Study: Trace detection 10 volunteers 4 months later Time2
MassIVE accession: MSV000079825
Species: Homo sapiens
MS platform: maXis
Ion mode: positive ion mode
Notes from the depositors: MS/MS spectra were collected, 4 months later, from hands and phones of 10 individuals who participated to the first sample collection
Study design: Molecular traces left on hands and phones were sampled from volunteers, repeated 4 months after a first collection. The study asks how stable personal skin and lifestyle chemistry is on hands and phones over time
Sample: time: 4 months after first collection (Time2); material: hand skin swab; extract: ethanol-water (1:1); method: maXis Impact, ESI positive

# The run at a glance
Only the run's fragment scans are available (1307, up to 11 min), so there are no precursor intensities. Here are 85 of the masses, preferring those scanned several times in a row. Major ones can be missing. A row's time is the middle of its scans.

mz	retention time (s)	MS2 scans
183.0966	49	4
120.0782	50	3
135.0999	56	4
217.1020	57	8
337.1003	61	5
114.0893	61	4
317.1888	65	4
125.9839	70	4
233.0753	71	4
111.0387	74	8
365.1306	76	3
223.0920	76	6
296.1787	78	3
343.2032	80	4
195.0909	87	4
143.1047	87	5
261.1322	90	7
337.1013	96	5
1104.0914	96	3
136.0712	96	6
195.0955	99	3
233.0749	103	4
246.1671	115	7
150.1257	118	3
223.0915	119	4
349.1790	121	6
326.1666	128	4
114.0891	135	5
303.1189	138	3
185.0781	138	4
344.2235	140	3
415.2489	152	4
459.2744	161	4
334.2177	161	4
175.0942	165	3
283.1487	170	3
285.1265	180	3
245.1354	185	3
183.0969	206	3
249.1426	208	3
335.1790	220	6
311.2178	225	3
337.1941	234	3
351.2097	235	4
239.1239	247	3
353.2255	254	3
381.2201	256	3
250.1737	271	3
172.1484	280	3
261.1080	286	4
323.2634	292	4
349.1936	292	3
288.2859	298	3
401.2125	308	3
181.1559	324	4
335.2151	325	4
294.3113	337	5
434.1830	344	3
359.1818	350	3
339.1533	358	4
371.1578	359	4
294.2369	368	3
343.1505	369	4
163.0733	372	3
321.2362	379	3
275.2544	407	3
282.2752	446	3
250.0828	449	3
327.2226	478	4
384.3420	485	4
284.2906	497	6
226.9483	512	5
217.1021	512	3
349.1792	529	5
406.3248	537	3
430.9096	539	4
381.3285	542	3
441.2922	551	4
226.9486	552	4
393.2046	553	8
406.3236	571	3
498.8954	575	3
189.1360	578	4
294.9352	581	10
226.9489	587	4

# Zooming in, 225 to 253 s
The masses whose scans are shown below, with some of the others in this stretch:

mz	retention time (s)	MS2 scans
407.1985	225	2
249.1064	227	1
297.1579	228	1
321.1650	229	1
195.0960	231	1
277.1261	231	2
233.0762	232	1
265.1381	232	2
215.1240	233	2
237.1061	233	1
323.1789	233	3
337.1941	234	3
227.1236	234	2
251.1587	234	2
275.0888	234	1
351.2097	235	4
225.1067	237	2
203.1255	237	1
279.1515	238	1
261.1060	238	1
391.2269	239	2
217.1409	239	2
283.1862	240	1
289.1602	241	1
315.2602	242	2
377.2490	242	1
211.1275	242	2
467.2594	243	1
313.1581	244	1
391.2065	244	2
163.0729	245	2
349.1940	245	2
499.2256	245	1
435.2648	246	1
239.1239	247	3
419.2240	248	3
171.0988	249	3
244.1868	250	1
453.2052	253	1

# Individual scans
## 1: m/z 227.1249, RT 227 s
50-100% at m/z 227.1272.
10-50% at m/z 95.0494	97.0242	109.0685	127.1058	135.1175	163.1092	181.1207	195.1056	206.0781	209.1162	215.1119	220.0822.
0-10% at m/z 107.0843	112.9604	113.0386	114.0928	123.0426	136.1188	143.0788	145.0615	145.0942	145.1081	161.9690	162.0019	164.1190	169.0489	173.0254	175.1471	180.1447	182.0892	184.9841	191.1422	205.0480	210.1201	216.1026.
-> Neutral losses: H2O to 209.1162, CH2O2 to 181.1207, CH2O2 + H2O to 163.1092. Tentative composition C12H19O4+. This scan alone may not settle the call.

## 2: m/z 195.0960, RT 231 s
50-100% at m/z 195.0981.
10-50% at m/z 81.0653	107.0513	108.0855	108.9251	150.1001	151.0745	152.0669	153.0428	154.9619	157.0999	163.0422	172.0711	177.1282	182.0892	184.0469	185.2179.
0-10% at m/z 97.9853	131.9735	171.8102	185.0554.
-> Tentative composition C9H16NaO3+. Another ion of the same compound would help confirm this.

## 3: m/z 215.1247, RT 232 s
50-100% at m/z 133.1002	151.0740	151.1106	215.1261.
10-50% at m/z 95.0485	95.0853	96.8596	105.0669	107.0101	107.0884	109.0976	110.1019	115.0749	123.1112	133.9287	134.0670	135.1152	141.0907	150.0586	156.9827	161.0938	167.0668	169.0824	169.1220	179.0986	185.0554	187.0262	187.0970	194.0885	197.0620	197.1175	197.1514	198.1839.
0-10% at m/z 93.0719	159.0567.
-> Neutral losses: CH2O2 to 169.1220, C2H6O to 169.0824, 3 H2O to 161.0938, CH2O2 + H2O to 151.1106. Tentative composition C11H19O4+. This scan alone may not settle the call.

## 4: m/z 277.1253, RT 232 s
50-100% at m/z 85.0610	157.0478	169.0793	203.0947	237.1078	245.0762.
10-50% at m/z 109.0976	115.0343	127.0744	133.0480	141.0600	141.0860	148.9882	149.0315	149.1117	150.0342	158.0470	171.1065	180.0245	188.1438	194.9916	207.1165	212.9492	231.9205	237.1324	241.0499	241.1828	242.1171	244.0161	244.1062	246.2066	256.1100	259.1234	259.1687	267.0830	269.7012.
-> Tentative composition C12H21O7+. This scan alone may not settle the call. Much of the strong signal is not assigned to this ion.

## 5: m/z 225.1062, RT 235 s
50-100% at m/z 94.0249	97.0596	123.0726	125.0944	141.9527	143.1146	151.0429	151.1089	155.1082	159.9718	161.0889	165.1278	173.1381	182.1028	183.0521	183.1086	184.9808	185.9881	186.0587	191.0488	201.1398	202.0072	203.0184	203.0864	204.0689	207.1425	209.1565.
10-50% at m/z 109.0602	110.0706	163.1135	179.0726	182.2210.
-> Tentative composition C10H18NaO4+. Another ion of the same compound would help confirm this.

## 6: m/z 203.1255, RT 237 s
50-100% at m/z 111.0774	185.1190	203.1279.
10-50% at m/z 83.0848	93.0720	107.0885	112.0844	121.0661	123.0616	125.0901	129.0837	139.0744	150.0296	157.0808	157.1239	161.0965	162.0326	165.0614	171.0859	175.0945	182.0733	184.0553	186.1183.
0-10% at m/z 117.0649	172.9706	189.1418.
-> Neutral losses: C2H4 to 175.0945. Tentative composition C10H19O4+. This scan alone may not settle the call.

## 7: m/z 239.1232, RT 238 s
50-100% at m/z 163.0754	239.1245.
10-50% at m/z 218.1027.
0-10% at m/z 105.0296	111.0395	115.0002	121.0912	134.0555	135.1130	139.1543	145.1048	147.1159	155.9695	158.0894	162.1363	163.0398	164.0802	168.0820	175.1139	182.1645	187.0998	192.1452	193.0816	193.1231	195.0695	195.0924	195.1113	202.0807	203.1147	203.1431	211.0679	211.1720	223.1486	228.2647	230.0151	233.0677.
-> Neutral losses: C2H6O to 193.0816. Tentative composition C11H20NaO4+. Another ion of the same compound would help confirm this.

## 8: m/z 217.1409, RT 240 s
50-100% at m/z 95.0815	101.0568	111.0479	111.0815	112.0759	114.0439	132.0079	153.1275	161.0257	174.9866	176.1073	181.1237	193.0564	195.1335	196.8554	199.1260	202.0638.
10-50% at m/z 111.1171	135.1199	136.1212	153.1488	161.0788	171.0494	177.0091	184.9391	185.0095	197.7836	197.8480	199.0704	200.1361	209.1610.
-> Neutral losses: C4H8 to 161.0788, CH2O2 + H2O to 153.1275. Tentative composition C11H21O4+. This scan alone may not settle the call. Much of the strong signal is not assigned to this ion.

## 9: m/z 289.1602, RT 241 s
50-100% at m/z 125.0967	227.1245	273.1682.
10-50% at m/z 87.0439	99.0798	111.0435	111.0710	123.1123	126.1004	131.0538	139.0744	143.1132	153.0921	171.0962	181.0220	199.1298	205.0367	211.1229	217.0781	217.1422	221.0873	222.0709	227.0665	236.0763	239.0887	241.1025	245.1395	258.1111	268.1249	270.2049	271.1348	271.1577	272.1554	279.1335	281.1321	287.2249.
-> Tentative composition C14H25O6+. This scan alone may not settle the call. Much of the strong signal is not assigned to this ion.

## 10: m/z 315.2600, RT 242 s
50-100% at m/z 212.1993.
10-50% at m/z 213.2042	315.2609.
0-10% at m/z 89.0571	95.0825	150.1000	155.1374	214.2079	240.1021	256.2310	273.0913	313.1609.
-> Tentative composition C17H35N2O3+. This scan alone may not settle the call. Confidence 0.89.
Candidates for C17H34N2O3 [M+H]+, with the chance of each:
- 0.43 2-[3-(decanoylamino)propyl-dimethylazaniumyl]acetate, CCCCCCCCCC(=O)NCCC[N+](C)(C)CC(=O)[O-]
- 0.57 something else

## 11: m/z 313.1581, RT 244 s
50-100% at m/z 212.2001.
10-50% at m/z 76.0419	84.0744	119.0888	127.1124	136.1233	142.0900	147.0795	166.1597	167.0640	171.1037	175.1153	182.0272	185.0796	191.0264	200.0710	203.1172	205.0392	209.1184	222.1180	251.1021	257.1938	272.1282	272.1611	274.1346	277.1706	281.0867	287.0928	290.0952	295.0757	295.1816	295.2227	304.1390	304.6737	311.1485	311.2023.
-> Tentative composition C14H26NaO6+. Another ion of the same compound would help confirm this. Much of the strong signal is not assigned to this ion.

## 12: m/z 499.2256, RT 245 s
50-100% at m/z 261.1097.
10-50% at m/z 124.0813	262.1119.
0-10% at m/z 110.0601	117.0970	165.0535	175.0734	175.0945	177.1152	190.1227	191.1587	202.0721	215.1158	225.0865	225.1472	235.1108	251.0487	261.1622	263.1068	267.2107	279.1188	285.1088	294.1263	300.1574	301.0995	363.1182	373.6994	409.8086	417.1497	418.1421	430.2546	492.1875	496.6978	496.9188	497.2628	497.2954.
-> Ion C26H36NaO8+, likely [2M+Na]+ of C13H18O4; structure open. Confidence 0.87. Class: Benzene and substituted derivatives. Another ion of the same compound would help confirm this.

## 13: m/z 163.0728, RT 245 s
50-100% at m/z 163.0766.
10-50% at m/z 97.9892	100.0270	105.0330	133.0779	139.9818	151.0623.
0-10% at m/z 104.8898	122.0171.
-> Composition C10H11O2+; not identified further. This scan alone may not settle the call.

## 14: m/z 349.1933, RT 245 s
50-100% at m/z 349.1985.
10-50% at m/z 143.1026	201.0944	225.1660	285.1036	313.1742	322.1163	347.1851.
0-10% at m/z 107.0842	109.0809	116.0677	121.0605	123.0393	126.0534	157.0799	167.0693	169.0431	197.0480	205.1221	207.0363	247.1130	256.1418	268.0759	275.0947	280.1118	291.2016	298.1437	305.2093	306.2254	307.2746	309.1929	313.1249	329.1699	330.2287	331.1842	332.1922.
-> Neutral losses: H2O to 331.1842, 2 H2O to 313.1742. Tentative composition C18H30NaO5+. Another ion of the same compound would help confirm this.

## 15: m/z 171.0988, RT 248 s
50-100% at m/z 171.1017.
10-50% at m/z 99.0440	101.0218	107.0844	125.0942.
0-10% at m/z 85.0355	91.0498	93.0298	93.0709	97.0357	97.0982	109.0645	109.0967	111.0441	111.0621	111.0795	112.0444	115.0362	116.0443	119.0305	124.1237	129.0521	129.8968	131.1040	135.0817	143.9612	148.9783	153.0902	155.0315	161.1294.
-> Neutral losses: CH2O2 to 125.0942, C2H4O2 to 111.0795, CH2O2 + H2O to 107.0844, C2H2O3 to 97.0982. Ion C9H15O3+, likely [M+H]+ of C9H14O3; structure open. This scan alone may not settle the call. Confidence 0.87.

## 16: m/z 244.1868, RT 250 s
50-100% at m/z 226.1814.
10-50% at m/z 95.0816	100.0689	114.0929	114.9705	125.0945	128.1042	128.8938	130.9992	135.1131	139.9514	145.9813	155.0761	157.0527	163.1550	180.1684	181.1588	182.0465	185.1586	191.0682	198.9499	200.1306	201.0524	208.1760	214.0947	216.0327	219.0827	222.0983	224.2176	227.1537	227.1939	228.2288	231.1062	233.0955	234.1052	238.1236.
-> Tentative composition C13H26NO3+. This scan alone may not settle the call. Much of the strong signal is not assigned to this ion.

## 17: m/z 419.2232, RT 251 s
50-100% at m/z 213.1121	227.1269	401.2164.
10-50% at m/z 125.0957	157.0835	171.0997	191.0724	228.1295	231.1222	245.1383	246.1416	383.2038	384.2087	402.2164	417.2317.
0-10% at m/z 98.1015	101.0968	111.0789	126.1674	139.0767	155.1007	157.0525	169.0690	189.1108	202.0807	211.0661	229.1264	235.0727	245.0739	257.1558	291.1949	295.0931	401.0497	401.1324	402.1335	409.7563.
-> Neutral losses: H2O to 401.2164, 2 H2O to 383.2038. Tentative composition C20H35O9+.

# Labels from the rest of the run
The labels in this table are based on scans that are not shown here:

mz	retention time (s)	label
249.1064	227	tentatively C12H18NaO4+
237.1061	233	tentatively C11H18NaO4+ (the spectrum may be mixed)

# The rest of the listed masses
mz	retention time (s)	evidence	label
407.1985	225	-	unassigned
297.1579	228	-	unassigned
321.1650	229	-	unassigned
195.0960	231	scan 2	tentatively C9H16NaO3+
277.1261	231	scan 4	tentatively C12H21O7+ (the spectrum may be mixed)
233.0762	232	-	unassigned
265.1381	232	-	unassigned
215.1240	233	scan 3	tentatively C11H19O4+
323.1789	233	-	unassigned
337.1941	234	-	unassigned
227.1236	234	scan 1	tentatively C12H19O4+
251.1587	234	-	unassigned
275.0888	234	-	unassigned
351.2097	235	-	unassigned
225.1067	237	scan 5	tentatively C10H18NaO4+
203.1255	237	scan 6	tentatively C10H19O4+
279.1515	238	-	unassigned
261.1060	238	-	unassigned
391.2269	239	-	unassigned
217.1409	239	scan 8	tentatively C11H21O4+ (the spectrum may be mixed)
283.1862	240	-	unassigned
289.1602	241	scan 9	tentatively C14H25O6+ (the spectrum may be mixed)
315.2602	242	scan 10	tentatively C17H35N2O3+
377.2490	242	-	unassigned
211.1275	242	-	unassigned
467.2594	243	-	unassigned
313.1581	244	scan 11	tentatively C14H26NaO6+ (the spectrum may be mixed)
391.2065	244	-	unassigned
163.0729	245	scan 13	probably C10H11O2+
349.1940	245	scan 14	tentatively C18H30NaO5+
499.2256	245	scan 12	probably C13H18O4 [2M+Na]+
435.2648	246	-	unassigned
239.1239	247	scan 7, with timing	tentatively C11H20NaO4+, though it may just be [M+H]+ of the molecule that gives 499.2256 (C13H18O4)
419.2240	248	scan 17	tentatively C20H35O9+
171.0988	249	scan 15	probably C9H14O3 [M+H]+
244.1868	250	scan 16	tentatively C13H26NO3+ (the spectrum may be mixed)
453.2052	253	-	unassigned